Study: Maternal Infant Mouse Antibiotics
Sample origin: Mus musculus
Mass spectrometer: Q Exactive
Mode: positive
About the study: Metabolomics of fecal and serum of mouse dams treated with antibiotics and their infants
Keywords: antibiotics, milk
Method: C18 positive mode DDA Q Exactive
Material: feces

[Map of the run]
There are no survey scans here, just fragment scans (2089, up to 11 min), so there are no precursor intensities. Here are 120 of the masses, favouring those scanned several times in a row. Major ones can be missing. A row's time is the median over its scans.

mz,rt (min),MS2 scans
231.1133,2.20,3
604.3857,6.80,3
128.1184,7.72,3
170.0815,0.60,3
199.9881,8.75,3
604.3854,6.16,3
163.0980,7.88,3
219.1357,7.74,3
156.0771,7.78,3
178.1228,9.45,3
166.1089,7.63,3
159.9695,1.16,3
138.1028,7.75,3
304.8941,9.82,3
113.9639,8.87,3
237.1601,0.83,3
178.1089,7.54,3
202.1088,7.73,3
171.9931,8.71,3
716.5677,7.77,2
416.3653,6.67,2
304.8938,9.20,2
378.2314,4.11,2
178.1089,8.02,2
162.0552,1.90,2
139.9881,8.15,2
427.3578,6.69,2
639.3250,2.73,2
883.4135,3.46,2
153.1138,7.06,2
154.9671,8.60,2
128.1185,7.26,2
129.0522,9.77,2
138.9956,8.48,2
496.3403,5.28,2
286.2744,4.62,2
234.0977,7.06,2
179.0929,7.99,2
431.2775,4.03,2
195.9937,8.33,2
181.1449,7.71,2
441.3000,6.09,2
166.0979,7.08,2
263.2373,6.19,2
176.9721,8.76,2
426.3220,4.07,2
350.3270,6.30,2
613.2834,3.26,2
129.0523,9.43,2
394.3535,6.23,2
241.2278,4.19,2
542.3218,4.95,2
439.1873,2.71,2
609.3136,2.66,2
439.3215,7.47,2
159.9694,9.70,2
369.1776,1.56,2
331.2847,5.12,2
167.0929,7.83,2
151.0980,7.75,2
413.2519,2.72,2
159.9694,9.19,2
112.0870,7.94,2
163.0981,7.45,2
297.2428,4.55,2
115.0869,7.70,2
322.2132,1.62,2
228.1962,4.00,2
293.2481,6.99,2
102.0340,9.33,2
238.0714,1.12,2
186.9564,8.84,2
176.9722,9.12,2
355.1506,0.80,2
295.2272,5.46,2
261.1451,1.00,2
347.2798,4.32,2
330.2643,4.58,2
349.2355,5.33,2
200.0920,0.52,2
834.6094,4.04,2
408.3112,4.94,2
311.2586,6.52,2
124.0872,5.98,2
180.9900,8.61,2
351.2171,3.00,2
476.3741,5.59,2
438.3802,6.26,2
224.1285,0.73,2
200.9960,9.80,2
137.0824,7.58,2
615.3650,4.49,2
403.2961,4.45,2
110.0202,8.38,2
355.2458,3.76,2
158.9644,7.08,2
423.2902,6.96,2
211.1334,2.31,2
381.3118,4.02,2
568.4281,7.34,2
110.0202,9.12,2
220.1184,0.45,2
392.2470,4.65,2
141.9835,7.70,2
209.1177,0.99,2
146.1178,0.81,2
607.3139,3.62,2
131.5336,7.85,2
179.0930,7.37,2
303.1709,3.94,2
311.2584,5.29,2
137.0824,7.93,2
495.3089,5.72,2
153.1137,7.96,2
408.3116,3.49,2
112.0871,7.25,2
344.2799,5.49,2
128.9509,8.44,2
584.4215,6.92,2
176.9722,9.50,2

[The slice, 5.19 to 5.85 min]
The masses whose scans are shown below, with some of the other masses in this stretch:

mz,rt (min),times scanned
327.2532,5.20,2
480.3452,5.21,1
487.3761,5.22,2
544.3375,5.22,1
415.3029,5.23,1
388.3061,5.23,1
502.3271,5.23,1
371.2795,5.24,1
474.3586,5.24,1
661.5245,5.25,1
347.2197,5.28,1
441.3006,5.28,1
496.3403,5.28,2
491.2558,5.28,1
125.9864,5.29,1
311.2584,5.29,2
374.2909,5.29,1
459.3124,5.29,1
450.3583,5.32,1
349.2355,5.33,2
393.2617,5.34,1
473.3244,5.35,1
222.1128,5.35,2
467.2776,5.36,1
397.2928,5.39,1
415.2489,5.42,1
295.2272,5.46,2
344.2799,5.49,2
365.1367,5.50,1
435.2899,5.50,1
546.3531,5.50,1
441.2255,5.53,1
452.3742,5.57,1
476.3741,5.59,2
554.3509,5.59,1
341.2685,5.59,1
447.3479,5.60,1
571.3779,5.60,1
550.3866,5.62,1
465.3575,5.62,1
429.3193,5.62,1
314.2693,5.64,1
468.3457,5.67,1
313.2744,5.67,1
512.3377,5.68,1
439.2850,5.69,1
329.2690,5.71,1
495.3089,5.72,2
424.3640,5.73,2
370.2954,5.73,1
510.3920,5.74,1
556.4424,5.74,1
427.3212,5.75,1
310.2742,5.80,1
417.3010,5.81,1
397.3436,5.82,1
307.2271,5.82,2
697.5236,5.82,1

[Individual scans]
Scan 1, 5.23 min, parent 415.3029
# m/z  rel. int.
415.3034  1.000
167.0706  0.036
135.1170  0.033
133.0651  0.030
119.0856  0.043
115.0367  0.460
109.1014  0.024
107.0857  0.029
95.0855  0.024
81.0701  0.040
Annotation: Likely formula C21H44O6 ([M+Na]+, ion C21H44NaO6+). A better scan would help confirm this. (p = 0.87)

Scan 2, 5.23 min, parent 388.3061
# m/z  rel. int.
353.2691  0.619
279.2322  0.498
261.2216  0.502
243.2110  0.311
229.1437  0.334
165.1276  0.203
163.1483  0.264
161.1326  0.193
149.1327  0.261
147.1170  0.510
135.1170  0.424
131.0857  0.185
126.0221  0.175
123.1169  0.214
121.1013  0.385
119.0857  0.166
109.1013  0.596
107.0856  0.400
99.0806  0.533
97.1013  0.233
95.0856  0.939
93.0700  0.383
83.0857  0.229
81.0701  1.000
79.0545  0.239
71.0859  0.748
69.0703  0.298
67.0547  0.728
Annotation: Mass differences fit H2O + NH3 to 353.2691. Peaks explained: 353.2691 C21H37O4+, 109.1013 C8H13+, 95.0856 C7H11+, 81.0701 C6H9+, 71.0859 C5H11+, 67.0547 C5H7+. Likely formula C21H38O5 ([M+NH4]+, ion C21H42NO5+). (p = 0.99)

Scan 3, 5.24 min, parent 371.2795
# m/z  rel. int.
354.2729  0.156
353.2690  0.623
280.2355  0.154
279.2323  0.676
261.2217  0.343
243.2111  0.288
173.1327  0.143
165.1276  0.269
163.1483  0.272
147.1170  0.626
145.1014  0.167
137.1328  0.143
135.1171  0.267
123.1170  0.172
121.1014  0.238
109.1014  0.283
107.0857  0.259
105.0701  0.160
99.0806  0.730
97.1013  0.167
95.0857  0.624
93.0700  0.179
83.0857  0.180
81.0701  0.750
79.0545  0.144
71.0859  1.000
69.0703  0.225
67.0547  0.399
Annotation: Elutes with scan 2, and together they fit one molecule, C21H38O5, as [M+NH4]+ there and [M+H]+ here. So this ion is probably C21H39O5+.

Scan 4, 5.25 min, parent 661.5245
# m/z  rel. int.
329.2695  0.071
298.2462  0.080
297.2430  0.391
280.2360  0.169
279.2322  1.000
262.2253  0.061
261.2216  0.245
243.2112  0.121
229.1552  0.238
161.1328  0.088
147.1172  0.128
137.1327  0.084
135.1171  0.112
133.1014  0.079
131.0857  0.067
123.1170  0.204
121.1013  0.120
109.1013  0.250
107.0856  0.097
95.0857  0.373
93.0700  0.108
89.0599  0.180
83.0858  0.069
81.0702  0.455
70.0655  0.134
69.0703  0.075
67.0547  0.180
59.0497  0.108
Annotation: By mass alone: 123.1170 C9H15+, 109.1013 C8H13+, 95.0857 C7H11+, 89.0599 C4H9O2+, 81.0702 C6H9+. No confident formula. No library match.

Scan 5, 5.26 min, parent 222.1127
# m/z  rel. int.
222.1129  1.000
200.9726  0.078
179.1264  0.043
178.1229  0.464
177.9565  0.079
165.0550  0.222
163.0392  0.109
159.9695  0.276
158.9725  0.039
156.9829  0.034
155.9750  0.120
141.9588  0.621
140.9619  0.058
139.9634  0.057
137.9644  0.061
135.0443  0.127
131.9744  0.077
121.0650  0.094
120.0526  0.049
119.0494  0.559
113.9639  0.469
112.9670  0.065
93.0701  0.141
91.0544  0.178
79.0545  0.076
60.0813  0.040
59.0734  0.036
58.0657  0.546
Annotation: Mass differences fit CO2 to 178.1229, C3H9N to 163.0392, C5H7NO3 to 93.0701. Assigned ions: 178.1229 C11H16NO+, 165.0550 C9H9O3+, 119.0494 C8H7O+, 93.0701 C7H9+, 91.0544 C7H7+, 58.0657 C3H8N+. Ion formula probably C12H16NO3+. (p = 0.85)

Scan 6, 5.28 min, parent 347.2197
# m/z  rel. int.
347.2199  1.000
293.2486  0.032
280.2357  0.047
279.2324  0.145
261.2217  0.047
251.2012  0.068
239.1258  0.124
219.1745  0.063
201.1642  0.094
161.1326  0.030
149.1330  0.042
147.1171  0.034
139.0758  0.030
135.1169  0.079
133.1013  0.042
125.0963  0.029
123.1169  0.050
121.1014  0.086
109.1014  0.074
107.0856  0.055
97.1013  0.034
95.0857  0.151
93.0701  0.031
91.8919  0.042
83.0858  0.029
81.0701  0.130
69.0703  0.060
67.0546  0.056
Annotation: Likely formula C19H32O4 ([M+Na]+, ion C19H32NaO4+). A better scan would help confirm this. (p = 0.74)

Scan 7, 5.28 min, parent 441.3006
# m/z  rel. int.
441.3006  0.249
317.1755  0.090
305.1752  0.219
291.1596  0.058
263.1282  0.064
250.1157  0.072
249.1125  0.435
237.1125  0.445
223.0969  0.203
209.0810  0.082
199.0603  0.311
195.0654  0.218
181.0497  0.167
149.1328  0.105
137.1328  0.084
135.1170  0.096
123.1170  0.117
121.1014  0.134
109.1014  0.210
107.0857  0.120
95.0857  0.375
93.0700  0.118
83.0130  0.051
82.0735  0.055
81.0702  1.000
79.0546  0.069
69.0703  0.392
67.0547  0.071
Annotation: Likely formula C28H40O4 ([M+H]+, ion C28H41O4+). (p = 0.88).
Candidates for C28H40O4 [M+H]+, with the chance of each: CC(C)=CCCC(C)=CCC1(CC=C(C)C)C(=O)C(CC=C(C)C)=C(O)C(C(=O)O)=C1C: 0.05 | CC(=O)C1=C(O)C2(CC=C(C)C)CC(CC=C(C)C)C(C)(C)C(CC=C(C)C)(C1=O)C2=O: 0.04 | CC(C)=CCC(=O)C1=C(O)C2(C)CC(CC=C(C)C)C(C)(C)C(CC=C(C)C)(C1=O)C2=O: 0.04 | CC(=O)c1c(O)cc(OCC=C(C)CCC=C(C)C)c(CC=C(C)CCC=C(C)C)c1O: 0.03 | other: 0.84

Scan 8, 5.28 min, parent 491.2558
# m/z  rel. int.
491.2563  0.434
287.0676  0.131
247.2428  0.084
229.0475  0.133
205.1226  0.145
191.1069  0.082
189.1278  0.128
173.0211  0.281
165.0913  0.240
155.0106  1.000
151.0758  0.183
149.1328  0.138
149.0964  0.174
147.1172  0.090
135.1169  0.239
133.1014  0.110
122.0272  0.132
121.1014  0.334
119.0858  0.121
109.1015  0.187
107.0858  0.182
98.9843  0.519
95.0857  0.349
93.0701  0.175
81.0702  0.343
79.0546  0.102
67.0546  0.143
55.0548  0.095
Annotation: Likely formula C24H40N2O5S ([M+Na]+, ion C24H40N2NaO5S+). Another ion of the same compound would help confirm this. (p = 0.80)

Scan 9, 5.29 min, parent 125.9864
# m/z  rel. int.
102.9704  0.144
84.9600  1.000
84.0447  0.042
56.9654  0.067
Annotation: Probably not a sample metabolite as such: calcium adduct ion, CaC3H4NO2+. (p = 0.65)

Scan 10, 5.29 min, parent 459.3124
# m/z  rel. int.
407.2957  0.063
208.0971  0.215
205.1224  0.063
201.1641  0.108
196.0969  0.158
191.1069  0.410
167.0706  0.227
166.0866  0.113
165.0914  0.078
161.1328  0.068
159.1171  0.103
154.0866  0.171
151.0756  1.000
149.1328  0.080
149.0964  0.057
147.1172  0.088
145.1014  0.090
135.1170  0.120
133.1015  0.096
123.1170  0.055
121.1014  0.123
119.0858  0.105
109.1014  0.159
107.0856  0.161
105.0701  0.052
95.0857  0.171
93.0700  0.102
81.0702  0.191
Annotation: Ion formula probably C28H43O5+. (p = 0.88) Class: Prenol lipids. A better scan would help confirm this.

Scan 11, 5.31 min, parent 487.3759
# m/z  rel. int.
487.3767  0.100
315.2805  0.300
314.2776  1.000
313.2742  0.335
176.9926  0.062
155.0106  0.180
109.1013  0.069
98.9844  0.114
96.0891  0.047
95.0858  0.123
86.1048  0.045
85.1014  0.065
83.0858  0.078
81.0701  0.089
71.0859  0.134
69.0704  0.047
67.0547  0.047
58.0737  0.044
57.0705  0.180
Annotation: By mass alone: 95.0858 C7H11+, 83.0858 C6H11+, 81.0701 C6H9+, 71.0859 C5H11+, 57.0705 C4H9+. No confident formula. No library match.

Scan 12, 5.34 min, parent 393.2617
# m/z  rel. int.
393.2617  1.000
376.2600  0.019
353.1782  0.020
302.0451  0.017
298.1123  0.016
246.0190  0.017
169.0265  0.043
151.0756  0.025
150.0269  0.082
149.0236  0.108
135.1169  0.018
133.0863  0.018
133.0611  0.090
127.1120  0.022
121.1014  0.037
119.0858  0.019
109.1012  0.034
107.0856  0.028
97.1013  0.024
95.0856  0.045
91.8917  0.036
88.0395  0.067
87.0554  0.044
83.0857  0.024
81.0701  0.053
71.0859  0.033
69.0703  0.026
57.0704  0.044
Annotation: Fragment formulas: 109.1012 C8H13+, 107.0856 C8H11+, 95.0856 C7H11+, 81.0701 C6H9+, 71.0859 C5H11+, 57.0704 C4H9+. Ion formula probably C21H38NaO5+. (p = 0.76)

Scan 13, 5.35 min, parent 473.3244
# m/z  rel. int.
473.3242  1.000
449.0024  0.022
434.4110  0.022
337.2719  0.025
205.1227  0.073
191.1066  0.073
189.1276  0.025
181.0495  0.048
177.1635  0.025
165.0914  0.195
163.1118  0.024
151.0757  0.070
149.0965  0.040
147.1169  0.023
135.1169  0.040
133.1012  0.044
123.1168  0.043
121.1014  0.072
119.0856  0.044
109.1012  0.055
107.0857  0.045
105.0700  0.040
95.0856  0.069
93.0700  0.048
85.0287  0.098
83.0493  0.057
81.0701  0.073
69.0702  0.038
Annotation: Likely formula C27H46O5 ([M+Na]+, ion C27H46NaO5+). A better scan would help confirm this. (p = 0.85)

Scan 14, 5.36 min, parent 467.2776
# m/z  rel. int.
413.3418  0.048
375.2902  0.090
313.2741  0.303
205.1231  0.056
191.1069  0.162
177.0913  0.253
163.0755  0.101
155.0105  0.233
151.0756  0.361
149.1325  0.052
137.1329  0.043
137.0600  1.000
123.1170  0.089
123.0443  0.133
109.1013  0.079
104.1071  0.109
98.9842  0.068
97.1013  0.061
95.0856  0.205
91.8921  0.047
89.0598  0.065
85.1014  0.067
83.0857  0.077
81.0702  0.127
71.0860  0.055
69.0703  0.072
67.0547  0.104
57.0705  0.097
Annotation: A weak lead: LPG 16:0, C22H45O9P, [M+H-H2O]+. A better scan would help confirm this. (p = 0.56)

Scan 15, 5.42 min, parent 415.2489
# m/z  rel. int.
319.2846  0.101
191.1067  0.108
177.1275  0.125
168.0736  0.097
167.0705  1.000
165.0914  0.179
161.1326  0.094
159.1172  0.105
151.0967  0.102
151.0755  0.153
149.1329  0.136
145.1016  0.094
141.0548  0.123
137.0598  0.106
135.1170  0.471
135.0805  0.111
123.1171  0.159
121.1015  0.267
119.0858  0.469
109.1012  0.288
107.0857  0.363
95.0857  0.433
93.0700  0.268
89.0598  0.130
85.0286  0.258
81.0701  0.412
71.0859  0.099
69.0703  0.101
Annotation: Assigned product ions: 167.0705 C9H11O3+, 135.1170 C10H15+. The ion is C25H35O5+. (p = 0.98) Class: Prenol lipids.

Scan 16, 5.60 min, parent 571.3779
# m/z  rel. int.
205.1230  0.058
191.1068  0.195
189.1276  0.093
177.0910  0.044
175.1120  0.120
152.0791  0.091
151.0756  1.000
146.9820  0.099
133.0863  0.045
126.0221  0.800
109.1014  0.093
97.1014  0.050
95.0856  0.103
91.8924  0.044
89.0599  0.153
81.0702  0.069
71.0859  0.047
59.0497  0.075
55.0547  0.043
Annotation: Assigned ions: 151.0756 C9H11O2+, 126.0221 C2H8NO3S+. Likely formula C30H51NO6S ([M+NH4]+, ion C30H55N2O6S+). (p = 0.98). Class: Prenol lipids.
Candidates for C30H51NO6S [M+NH4]+, with the chance of each: Cc1c(O)cc2c(c1C)OC(C)(CCCC(C)CCCC(C)CCCC(C)C(=O)NCCS(=O)(=O)O)CC2 (in silico): 0.15 | other: 0.85

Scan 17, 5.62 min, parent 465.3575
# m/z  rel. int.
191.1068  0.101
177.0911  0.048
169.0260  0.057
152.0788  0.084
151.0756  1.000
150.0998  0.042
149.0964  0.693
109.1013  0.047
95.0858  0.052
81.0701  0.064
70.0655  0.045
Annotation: Likely formula C28H48O5 ([M+H]+, ion C28H49O5+). (p = 0.88). Class: Prenol lipids.
Candidates for C28H48O5 [M+H]+, with the chance of each: Cc1c(O)cc2c(c1C)OC(C)(CCCC(C)CCCC(C)(O)CCC(O)C(C)(C)O)CC2 (in silico): 0.13 | Cc1cc(O)c(C)c(CCC(C)(O)CCCC(C)CCCC(C)CCCC(C)C(=O)O)c1O (in silico): 0.03 | other: 0.84

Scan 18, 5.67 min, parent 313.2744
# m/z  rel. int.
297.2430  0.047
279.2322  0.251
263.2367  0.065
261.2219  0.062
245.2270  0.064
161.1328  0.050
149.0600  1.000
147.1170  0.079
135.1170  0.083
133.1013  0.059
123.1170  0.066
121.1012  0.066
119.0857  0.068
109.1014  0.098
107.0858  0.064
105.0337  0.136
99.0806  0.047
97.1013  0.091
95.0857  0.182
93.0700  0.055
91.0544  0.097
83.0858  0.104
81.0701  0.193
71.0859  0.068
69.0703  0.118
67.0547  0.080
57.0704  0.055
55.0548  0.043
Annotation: Fragment formulas: 279.2322 C18H31O2+, 95.0857 C7H11+, 81.0701 C6H9+, 69.0703 C5H9+. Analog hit: FA 18:1;O2 | [M+H]+ | delta -1.9793 | +CH2 -O. (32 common, 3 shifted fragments) That gives C19H36O3 ([M+H]+). The link is tentative.

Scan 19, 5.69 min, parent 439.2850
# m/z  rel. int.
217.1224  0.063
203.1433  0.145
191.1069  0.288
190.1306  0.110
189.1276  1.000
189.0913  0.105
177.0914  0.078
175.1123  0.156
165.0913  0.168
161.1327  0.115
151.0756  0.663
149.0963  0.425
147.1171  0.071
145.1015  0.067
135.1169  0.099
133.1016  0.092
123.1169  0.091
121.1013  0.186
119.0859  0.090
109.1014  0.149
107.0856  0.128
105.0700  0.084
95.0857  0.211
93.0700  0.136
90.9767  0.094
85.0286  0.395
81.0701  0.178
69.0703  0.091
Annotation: The ion is C28H39O4+. (p = 0.93)

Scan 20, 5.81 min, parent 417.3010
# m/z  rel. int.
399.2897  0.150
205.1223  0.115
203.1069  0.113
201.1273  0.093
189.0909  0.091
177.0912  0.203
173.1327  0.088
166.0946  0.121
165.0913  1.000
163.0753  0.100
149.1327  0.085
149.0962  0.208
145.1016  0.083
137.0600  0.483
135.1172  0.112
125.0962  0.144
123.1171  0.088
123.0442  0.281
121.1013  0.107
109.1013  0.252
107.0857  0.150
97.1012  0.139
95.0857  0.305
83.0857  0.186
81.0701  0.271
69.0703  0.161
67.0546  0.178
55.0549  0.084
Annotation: Assigned product ions: 165.0913 C10H13O2+, 137.0600 C8H9O2+, 123.0442 C7H7O2+, 109.1013 C8H13+, 95.0857 C7H11+, 81.0701 C6H9+. Ion formula probably C26H41O4+. (p = 0.76)

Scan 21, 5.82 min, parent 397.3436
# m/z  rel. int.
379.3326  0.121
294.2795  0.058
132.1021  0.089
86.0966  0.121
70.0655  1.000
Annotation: Likely formula C23H44N2O3 ([M+H]+, ion C23H45N2O3+). (p = 0.76) Class: Carboxylic acids and derivatives.

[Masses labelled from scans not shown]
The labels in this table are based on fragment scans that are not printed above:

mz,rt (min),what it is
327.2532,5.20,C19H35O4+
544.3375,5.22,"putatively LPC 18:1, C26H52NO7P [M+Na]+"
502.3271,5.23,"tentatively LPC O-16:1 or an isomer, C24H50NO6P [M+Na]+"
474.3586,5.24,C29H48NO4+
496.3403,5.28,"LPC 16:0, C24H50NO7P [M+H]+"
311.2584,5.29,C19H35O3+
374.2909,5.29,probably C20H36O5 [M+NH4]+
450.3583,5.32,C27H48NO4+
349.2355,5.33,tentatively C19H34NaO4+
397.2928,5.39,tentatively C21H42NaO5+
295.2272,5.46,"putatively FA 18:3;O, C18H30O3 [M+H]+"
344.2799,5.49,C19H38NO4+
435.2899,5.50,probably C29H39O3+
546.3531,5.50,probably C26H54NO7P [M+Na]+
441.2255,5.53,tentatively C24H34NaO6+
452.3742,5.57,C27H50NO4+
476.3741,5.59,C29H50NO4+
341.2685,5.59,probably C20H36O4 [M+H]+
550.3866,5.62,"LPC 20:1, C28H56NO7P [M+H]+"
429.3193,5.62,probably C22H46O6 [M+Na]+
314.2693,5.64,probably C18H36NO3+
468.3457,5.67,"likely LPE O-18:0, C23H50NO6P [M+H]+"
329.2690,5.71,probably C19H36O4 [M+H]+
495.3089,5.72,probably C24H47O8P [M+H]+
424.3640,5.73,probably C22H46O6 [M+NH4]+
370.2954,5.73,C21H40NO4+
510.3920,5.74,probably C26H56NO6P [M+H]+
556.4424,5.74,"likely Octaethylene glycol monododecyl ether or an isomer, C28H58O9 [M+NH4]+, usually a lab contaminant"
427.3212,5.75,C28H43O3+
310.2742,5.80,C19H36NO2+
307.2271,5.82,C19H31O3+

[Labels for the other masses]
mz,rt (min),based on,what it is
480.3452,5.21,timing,probably [M+H]+ of the molecule that gives 502.3271 (tentatively LPC O-16:1 or an isomer)
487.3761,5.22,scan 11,unassigned
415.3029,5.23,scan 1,probably C21H44O6 [M+Na]+
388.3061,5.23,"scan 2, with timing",probably [M+NH4]+ of the molecule that gives 371.2795 (C21H38O5)
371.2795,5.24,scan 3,probably C21H38O5 [M+H]+
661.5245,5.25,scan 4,unassigned
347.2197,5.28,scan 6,probably C19H32O4 [M+Na]+
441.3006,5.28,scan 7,probably C28H40O4 [M+H]+
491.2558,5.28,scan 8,probably C24H40N2O5S [M+Na]+
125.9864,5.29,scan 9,probably a calcium adduct ion
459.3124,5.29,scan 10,tentatively C28H43O5+
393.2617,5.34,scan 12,tentatively C21H38NaO5+
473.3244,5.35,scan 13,probably C27H46O5 [M+Na]+
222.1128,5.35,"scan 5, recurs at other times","tentatively C12H16NO3+ (perhaps background, or a peak's tail)"
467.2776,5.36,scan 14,"tentatively LPG 16:0, C22H45O9P [M+H-H2O]+"
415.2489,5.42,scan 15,C25H35O5+
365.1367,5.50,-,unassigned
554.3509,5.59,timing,probably [M+H]+ of the molecule that gives 571.3779 (C30H51NO6S)
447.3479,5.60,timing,probably [M+H-H2O]+ of the molecule that gives 465.3575 (C28H48O5)
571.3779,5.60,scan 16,probably C30H51NO6S [M+NH4]+
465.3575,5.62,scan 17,probably C28H48O5 [M+H]+
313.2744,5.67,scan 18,probably C19H36O3 [M+H]+
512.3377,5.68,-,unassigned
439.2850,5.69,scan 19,C28H39O4+
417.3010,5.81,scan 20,tentatively C26H41O4+
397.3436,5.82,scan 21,probably C23H44N2O3 [M+H]+
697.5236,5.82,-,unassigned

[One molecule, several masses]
- At 5.23 min, 2 masses probably come from one molecule, tentatively LPC O-16:1 or an isomer (C24H50NO6P): 502.3271 [M+Na]+ and 480.3452 [M+H]+.
- At 5.24 min, 2 masses probably come from one molecule, C21H38O5: 371.2795 [M+H]+ and 388.3061 [M+NH4]+.
- At 5.60 min, 2 masses probably come from one molecule, C30H51NO6S: 571.3779 [M+NH4]+ and 554.3509 [M+H]+.
- At 5.62 min, 2 masses probably come from one molecule, C28H48O5: 465.3575 [M+H]+ and 447.3479 [M+H-H2O]+.